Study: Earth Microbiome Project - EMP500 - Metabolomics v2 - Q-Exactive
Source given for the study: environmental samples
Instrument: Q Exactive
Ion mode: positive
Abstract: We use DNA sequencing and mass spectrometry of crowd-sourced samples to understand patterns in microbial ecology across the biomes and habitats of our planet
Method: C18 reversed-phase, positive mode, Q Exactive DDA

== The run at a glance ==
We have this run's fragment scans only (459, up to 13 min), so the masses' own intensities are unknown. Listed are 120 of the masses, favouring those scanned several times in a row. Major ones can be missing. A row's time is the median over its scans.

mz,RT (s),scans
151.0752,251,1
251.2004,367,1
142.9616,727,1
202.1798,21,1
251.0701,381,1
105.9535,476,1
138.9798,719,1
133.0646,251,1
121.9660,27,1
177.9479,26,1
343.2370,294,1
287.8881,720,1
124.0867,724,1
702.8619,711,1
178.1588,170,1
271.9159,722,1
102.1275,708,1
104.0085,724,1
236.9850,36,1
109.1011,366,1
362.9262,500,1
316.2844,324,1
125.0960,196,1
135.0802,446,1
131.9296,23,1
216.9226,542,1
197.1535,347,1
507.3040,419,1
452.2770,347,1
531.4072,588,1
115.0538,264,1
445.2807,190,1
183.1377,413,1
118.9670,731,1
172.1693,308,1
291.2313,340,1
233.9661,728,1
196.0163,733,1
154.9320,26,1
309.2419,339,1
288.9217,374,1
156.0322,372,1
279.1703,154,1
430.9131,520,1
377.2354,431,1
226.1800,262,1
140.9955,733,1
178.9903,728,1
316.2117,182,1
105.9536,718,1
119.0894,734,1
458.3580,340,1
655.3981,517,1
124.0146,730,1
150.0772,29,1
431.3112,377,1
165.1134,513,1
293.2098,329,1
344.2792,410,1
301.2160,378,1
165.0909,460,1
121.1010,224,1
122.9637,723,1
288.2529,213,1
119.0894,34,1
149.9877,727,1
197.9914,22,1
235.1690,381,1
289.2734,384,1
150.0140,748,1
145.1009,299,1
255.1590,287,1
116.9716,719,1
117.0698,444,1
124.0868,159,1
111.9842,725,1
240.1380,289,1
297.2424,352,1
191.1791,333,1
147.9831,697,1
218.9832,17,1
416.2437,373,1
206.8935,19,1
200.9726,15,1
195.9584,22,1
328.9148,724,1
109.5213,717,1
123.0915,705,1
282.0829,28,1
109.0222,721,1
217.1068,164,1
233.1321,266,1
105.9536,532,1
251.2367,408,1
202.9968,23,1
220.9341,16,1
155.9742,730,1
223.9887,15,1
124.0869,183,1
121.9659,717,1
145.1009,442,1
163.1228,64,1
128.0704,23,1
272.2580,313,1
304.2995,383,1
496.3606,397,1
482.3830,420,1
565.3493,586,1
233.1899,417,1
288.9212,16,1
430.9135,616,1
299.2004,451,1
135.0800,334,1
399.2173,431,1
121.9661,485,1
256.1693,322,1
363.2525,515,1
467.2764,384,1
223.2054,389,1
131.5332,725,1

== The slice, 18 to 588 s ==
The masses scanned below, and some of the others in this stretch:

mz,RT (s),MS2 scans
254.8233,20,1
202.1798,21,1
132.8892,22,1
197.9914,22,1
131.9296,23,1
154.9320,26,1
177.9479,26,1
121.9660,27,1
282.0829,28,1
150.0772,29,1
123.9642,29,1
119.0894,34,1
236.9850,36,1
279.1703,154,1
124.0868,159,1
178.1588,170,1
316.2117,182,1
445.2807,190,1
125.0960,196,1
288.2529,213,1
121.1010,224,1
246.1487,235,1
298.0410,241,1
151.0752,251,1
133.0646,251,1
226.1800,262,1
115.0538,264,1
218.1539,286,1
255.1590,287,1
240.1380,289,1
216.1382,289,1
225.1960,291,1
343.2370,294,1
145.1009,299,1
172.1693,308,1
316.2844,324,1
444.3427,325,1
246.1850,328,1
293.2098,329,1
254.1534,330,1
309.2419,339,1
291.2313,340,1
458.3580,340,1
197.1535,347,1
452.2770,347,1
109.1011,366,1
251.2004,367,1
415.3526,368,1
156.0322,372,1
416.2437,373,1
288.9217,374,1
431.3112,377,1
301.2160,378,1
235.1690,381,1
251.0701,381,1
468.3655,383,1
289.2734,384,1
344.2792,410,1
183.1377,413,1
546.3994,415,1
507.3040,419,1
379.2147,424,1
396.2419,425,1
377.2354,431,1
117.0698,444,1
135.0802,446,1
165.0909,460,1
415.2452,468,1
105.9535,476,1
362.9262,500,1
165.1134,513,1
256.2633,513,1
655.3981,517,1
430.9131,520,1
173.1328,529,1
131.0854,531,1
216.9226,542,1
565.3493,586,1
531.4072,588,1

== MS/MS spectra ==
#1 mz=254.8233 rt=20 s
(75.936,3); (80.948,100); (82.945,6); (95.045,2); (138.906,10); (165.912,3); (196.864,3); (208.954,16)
Likely inorganic or metal-containing ion. Confidence 0.80.

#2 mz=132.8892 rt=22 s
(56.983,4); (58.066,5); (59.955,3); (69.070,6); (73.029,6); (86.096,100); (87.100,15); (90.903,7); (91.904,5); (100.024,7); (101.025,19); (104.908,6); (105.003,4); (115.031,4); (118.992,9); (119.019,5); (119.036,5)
No annotation.

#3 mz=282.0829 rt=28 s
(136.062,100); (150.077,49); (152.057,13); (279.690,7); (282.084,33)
C10H12N5O5+; most likely C10H11N5O5 as [M+H]+. No structure assigned. Confidence 0.88.
Peaks: 282.084: precursor | 152.057: C5H6N5O+ | 150.077: C6H8N5+ | 136.062: C5H6N5+
Structure candidates for C10H11N5O5 [M+H]+, most likely first: 9-riburonosyladenine, Nc1ncnc2c1ncn2C1OC(C(=O)O)C(O)C1O: 0.39 | none of these: 0.61

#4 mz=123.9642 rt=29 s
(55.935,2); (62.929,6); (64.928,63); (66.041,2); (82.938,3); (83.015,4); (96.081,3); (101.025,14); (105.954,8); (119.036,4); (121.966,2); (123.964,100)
Likely inorganic or metal-containing ion. Confidence 0.80.

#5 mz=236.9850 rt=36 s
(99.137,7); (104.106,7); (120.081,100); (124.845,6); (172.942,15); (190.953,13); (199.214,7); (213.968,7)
No annotation.

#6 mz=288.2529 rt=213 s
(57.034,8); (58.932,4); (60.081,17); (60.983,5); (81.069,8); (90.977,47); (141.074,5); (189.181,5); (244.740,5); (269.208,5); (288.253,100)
Best ion formula, uncertain: C16H34NO3+.

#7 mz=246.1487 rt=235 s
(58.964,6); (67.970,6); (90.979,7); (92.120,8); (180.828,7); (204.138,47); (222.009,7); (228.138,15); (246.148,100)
Ion formula C15H20NO2+; adduct and structure open. Confidence 0.96.
Peaks: 246.148: precursor | 228.138: C15H18NO+ | 204.138: C13H18NO+
Structure candidates for C15H19NO2 [M+H]+, most likely first: 1-acetyl-8-methoxy-2,2,4-trimethyl-1,2-dihydroquinoline, COc1cccc2c1N(C(C)=O)C(C)(C)C=C2C: 0.22 | 1-(6-methoxy-2,2,4-trimethylquinolin-1-yl)ethanone, COc1ccc2c(c1)C(C)=CC(C)(C)N2C(C)=O: 0.16 | 1-[4-(4-methylbenzoyl)piperidin-1-yl]ethanone, CC(=O)N1CCC(C(=O)c2ccc(C)cc2)CC1: 0.05 | none of these: 0.57

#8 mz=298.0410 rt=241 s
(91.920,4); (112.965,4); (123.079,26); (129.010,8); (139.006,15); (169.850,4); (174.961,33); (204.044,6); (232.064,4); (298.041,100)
[M+H]+ of C12H12ClN3O2S, probably 4-chloro-N-(4,6-dimethylpyrimidin-2-yl)benzenesulfonamide, Cc1cc(C)nc(NS(=O)(=O)c2ccc(Cl)cc2)n1. Confidence 0.70.
Peaks: 298.041: precursor | 232.064: C12H11ClN3+ | 204.044: C11H9ClN2+• | 174.961: C6H4ClO2S+ (piece *S(=O)(=O)c1ccc(Cl)cc1) | 139.006: C6H4ClN2+ | 129.010: C6H6ClO+ | 123.079: C6H9N3+• | 112.965: C4ClNO+•
Structure candidates for C12H12ClN3O2S [M+H]+, most likely first: 4-chloro-N-(4,6-dimethylpyrimidin-2-yl)benzenesulfonamide, Cc1cc(C)nc(NS(=O)(=O)c2ccc(Cl)cc2)n1: 0.70 | none of these: 0.30

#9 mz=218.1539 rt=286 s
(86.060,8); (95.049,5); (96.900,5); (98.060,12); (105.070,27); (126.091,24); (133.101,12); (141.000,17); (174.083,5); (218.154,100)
C14H20NO+; most likely C14H19NO as [M+H]+. No structure assigned. Confidence 0.96. Likely class: Benzene and substituted derivatives.
Peaks: 218.154: precursor | 133.101: C10H13+ | 126.091: C7H12NO+ | 105.070: C8H9+ | 98.060: C5H8NO+ | 95.049: C6H7O+ | 86.060: C4H8NO+
Structure candidates for C14H19NO [M+H]+, most likely first: 1-[3-(4-methylphenyl)propyl]pyrrolidin-2-one, Cc1ccc(CCCN2CCCC2=O)cc1: 0.35 | Cc1cccc(CCCN2CCCC2=O)c1 (in silico): 0.03 | none of these: 0.62

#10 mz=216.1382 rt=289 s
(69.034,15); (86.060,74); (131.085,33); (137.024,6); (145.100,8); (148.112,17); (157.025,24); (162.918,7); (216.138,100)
Ion formula C14H18NO+; adduct and structure open. Confidence 0.99.
Peaks: 216.138: precursor | 148.112: C10H14N+ | 131.085: C10H11+ | 86.060: C4H8NO+ | 69.034: C4H5O+

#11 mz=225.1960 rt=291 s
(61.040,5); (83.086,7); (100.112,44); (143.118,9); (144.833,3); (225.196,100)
Dicyclohexylurea, O=C(NC1CCCCC1)NC1CCCCC1; C13H24N2O, [M+H]+. No standard was run. Confidence 0.97. Likely class: Organic carbonic acids and derivatives.
Peaks: 225.196: precursor | 143.118: C7H15N2O+ (piece *NC(=O)NC1CCCCC1) | 100.112: C6H14N+ (piece *NC1CCCCC1) | 83.086: C6H11+ (piece *C1CCCCC1)
Structure candidates for C13H24N2O [M+H]+, most likely first: Dicyclohexylurea, O=C(NC1CCCCC1)NC1CCCCC1: 0.97 | none of these: 0.03

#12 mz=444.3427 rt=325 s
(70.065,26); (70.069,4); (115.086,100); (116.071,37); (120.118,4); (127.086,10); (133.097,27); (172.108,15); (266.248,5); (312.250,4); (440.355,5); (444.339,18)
C23H46N3O5+; most likely C23H45N3O5 as [M+H]+. No structure assigned. Confidence 0.97.
Peaks: 444.339: precursor | 266.248: C17H32NO+ | 172.108: C7H14N3O2+ | 133.097: C5H13N2O2+ | 127.086: C6H11N2O+ | 116.071: C5H10NO2+ | 115.086: C5H11N2O+ | 70.065: C4H8N+
Structure candidates for C23H45N3O5 [M+H]+, most likely first: CCCCCCCCCCCCCC(O)CC(=O)NCC(=O)NC(CCCN)C(=O)O (in silico): 0.21 | none of these: 0.79

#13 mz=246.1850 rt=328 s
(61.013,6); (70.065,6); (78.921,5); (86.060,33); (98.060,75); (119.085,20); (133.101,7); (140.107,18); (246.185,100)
Ion formula C16H24NO+; adduct and structure open. Confidence 0.99.
Peaks: 246.185: precursor | 140.107: C8H14NO+ | 133.101: C10H13+ | 119.085: C9H11+ | 98.060: C5H8NO+ | 86.060: C4H8NO+ | 70.065: C4H8N+

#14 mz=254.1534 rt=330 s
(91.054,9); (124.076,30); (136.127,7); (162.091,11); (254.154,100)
C17H20NO+; most likely C17H19NO as [M+H]+. No structure assigned. Confidence 0.73.
Peaks: 254.154: precursor | 162.091: C10H12NO+ | 124.076: C7H10NO+ | 91.054: C7H7+
Structure candidates for C17H19NO [M+H]+, most likely first: Cc1ccc2c(c1)C(Nc1ccc(C)c(O)c1)CC2: 0.11 | 2-methoxy-6-[(E)-2-methyl-3-phenylprop-1-enyl]aniline, COc1cccc(C=C(C)Cc2ccccc2)c1N: 0.07 | 5-methoxy-2-(1,2,3,4-tetrahydronaphthalen-2-yl)aniline, COc1ccc(C2CCc3ccccc3C2)c(N)c1 (in silico): 0.06 | none of these: 0.76

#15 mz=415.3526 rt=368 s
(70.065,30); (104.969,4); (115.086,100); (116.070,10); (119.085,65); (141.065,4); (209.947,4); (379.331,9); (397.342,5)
C23H47N2O4+; most likely C23H46N2O4 as [M+H]+. No structure assigned. Confidence 0.99. Likely class: Carboxylic acids and derivatives.
Peaks: 397.342: C23H45N2O3+ | 379.331: C23H43N2O2+ | 141.065: C6H9N2O2+ | 119.085: C9H11+ | 116.070: C5H10NO2+ | 115.086: C5H11N2O+ | 70.065: C4H8N+
Structure candidates for C23H46N2O4 [M+H]+, most likely first: 3-hydroxyoctadecanoyl ornithine, CCCCCCCCCCCCCCCC(O)CC(=O)NC(CCCN)C(=O)O: 0.19 | none of these: 0.81

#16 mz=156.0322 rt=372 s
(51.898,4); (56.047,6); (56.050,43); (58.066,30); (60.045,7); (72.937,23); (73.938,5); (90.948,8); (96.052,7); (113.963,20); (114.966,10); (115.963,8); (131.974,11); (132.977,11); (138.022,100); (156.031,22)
C3H10NO4S+; most likely C3H9NO4S as [M+H]+. No structure assigned. Confidence 0.92.
Peaks: 156.031: precursor | 138.022: C3H8NO3S+ | 60.045: C2H6NO+ | 58.066: C3H8N+ | 56.050: C3H6N+
Structure candidates for C3H9NO4S [M+H]+, most likely first: Cysteinolic acid, NC(CO)CS(=O)(=O)O: 0.13 | CNC(O)CS(=O)(=O)O (in silico): 0.05 | 2-[hydroxy(methyl)amino]ethanesulfonic acid, CN(O)CCS(=O)(=O)O: 0.04 | 3-amino-2-hydroxypropane-1-sulfonic acid, NCC(O)CS(=O)(=O)O: 0.03 | none of these: 0.75

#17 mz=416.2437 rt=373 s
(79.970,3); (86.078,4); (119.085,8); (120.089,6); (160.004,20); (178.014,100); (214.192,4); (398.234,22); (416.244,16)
C19H39NNaO5S+; most likely C19H39NO5S as [M+Na]+. No structure assigned. Confidence 0.97.
Peaks: 416.244: precursor | 398.234: C19H37NNaO4S+ | 119.085: C9H11+

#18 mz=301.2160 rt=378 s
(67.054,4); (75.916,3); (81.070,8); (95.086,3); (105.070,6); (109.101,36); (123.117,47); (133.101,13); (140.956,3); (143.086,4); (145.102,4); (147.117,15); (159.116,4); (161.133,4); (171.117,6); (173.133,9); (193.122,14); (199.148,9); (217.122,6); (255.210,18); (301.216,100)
Ion formula C20H29O2+; adduct and structure open. Confidence 1.00.
Peaks: 301.216: precursor | 255.210: C19H27+ | 217.122: C14H17O2+ | 199.148: C15H19+ | 193.122: C12H17O2+ | 173.133: C13H17+ | 171.117: C13H15+ | 161.133: C12H17+ | 159.116: C12H15+ | 147.117: C11H15+ | 145.102: C11H13+ | 143.086: C11H11+ | 133.101: C10H13+ | 123.117: C9H15+ | 109.101: C8H13+ | 105.070: C8H9+ | 95.086: C7H11+ | 81.070: C6H9+ | 67.054: C5H7+
Structure candidates for C20H28O2 [M+H]+, most likely first: Grandiflorenic acid, C=C1CC23CCC4C(C)(C(=O)O)CCCC4(C)C2=CCC1C3: 0.08 | C=C(C)C1=CC2=CCC3C(C)(C(=O)O)CCCC3(C)C2CC1: 0.08 | C=CC1=C2C=CC3C(C)(C(=O)O)CCCC3(C)C2CCC1C: 0.07 | C=C1CC2C1CC=C1C2CCC2C(C)(C(=O)O)CCCC12C: 0.03 | none of these: 0.74

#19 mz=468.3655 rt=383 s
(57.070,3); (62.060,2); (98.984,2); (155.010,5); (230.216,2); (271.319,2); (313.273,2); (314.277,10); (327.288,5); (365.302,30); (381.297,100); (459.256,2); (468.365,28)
Ranked ion formulas (unconfirmed): C25H51NNaO5+, score 0.08.

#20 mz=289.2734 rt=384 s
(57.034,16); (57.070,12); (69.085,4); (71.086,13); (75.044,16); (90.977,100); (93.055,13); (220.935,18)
Ion formula C17H37O3+; adduct and structure open. Much of the strong signal is not assigned to this ion.

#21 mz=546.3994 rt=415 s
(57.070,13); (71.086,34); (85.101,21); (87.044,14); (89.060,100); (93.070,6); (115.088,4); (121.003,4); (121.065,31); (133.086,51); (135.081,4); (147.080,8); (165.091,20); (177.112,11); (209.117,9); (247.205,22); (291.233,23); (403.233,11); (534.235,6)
C29H56NO8+; most likely C29H52O8 as [M+NH4]+. No structure assigned. Confidence 0.98.
Peaks: 403.233: C20H35O8+ | 247.205: C17H27O+ | 209.117: C12H17O3+ | 165.091: C10H13O2+ | 147.080: C10H11O+ | 121.065: C8H9O+ | 93.070: C7H9+ | 87.044: C4H7O2+ | 85.101: C6H13+ | 71.086: C5H11+ | 57.070: C4H9+
Structure candidates for C29H52O8 [M+NH4]+, most likely first: CCCCCCCCCc1ccc(OCCOCCOCCOCCOCCOCCOCCO)cc1: 0.49 | CCCCCCC(C)(C)c1ccc(OCCOCCOCCOCCOCCOCCOCCO)cc1: 0.06 | CCC(C)CCC(CC)c1ccc(OCCOCCOCCOCCOCCOCCOCCO)cc1: 0.05 | CC(C)CCCCCCc1ccc(OCCOCCOCCOCCOCCOCCOCCO)cc1: 0.03 | none of these: 0.37

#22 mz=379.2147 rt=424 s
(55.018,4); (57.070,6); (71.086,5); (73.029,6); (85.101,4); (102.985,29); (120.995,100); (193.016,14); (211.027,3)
C18H35O6S+; most likely C18H34O6S as [M+H]+. No structure assigned. Confidence 0.91. Likely class: Carboxylic acids and derivatives.
Peaks: 193.016: C6H9O5S+ | 120.995: C3H5O3S+ | 102.985: C3H3O2S+ | 73.029: C3H5O2+ | 71.086: C5H11+ | 57.070: C4H9+ | 55.018: C3H3O+
Structure candidates for C18H34O6S [M+H]+, most likely first: CCCCCCCCCCCCOC(=O)CCS(=O)(=O)CCC(=O)O (in silico): 0.22 | none of these: 0.78

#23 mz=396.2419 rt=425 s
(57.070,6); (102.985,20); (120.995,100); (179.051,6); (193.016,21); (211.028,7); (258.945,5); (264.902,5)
Comes out with scan 22, and the two masses fit one molecule, C18H34O6S, as [M+H]+ there and [M+NH4]+ here. That would make the ion C18H38NO6S+.
Peaks: 211.028: C6H11O6S+ | 193.016: C6H9O5S+ | 120.995: C3H5O3S+ | 102.985: C3H3O2S+ | 57.070: C4H9+
Structure candidates for C18H34O6S [M+NH4]+, most likely first: CCCCCCCCCCCCOC(=O)CCS(=O)(=O)CCC(=O)O (in silico): 0.17 | none of these: 0.83

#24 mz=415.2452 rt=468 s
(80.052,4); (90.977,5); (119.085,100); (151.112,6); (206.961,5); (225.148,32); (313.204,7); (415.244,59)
Best ion formula, uncertain: C23H36NaO5+. Another ion of the same compound would help confirm this. Confidence 0.76.
Peaks: 415.244: precursor | 225.148: C13H21O3+ | 151.112: C10H15O+ | 119.085: C9H11+

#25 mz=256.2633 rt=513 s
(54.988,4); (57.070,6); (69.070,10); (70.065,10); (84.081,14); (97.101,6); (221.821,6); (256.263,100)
C16H34NO+; most likely C16H33NO as [M+H]+. No structure assigned. Confidence 0.88.
Peaks: 256.263: precursor | 97.101: C7H13+ | 84.081: C5H10N+ | 70.065: C4H8N+ | 69.070: C5H9+ | 57.070: C4H9+

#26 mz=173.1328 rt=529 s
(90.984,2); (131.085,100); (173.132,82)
Best ion formula, uncertain: C13H17+. A better scan would help confirm this. Confidence 0.74.
Peaks: 173.132: precursor | 131.085: C10H11+

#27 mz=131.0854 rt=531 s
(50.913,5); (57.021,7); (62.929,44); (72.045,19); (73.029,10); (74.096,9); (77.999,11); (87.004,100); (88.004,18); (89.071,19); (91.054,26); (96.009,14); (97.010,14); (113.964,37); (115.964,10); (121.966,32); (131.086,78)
Best ion formula, uncertain: C10H11+. Possibly formed in the source. Much of the strong signal is not assigned to this ion.

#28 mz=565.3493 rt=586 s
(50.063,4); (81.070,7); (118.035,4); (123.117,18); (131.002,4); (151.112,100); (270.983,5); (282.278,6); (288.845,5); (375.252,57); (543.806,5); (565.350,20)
Small ions: 151.112 C10H15O+, 123.117 C9H15+, 81.070 C6H9+.

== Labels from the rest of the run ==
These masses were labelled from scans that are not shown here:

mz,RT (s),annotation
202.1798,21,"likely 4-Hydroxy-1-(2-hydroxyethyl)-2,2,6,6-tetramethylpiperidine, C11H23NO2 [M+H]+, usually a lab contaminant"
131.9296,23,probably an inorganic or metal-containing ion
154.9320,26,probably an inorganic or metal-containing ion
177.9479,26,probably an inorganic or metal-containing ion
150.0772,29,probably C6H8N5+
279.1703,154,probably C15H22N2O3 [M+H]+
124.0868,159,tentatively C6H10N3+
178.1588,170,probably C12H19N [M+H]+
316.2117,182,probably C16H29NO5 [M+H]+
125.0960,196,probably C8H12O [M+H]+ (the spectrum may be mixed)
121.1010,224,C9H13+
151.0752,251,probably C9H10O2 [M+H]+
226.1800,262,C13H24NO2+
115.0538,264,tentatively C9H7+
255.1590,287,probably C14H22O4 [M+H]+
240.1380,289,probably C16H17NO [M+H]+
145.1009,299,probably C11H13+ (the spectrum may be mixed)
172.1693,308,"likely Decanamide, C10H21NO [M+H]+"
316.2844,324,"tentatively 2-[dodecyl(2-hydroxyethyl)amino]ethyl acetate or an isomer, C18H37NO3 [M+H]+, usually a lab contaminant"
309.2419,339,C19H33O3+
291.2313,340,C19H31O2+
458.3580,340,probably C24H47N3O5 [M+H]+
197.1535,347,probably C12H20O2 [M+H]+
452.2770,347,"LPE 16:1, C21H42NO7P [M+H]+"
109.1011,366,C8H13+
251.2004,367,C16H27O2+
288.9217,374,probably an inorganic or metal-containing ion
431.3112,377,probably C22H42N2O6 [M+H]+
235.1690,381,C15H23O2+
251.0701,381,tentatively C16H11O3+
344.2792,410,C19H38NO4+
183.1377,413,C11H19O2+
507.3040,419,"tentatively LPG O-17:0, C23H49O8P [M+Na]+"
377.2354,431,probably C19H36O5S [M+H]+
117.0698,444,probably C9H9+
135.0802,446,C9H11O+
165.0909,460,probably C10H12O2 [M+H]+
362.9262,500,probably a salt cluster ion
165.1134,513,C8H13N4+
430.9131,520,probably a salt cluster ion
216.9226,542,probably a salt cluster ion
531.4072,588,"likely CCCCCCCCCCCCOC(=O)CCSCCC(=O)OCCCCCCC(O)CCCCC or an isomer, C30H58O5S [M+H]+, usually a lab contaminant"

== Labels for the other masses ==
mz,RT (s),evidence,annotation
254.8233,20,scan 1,probably an inorganic or metal-containing ion
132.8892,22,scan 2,unknown
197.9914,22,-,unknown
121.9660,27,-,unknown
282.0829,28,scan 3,probably C10H11N5O5 [M+H]+
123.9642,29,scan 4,probably an inorganic or metal-containing ion
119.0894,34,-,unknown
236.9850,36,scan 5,unknown
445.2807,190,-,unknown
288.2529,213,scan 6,tentatively C16H34NO3+
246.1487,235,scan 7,C15H20NO2+
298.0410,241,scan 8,"likely 4-chloro-N-(4,6-dimethylpyrimidin-2-yl)benzenesulfonamide, C12H12ClN3O2S [M+H]+"
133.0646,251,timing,probably [M+H-H2O]+ of the molecule that gives 151.0752 (C9H10O2)
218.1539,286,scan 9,probably C14H19NO [M+H]+
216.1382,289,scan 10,C14H18NO+
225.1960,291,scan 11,"Dicyclohexylurea, C13H24N2O [M+H]+, usually a lab contaminant"
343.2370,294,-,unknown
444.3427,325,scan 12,probably C23H45N3O5 [M+H]+
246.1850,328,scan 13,C16H24NO+
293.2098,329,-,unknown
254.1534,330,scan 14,probably C17H19NO [M+H]+
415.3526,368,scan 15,probably C23H46N2O4 [M+H]+
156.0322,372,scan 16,probably C3H9NO4S [M+H]+
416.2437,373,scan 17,probably C19H39NO5S [M+Na]+
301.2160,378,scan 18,C20H29O2+
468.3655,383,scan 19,unknown
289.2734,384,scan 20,probably C17H37O3+ (the spectrum may be mixed)
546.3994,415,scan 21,probably C29H52O8 [M+NH4]+
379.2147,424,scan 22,probably C18H34O6S [M+H]+
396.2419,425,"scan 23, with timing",probably [M+NH4]+ of the molecule that gives 379.2147 (C18H34O6S)
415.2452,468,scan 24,tentatively C23H36NaO5+
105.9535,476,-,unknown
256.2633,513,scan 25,probably C16H33NO [M+H]+
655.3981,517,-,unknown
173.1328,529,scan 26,tentatively C13H17+
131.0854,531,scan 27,tentatively C10H11+ (the spectrum may be mixed)
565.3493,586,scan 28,unknown

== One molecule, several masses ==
- At 251 s, 2 masses probably come from one molecule, C9H10O2: 151.0752 [M+H]+ and 133.0646 [M+H-H2O]+.
- At 424 s, 2 masses probably come from one molecule, C18H34O6S: 379.2147 [M+H]+ and 396.2419 [M+NH4]+.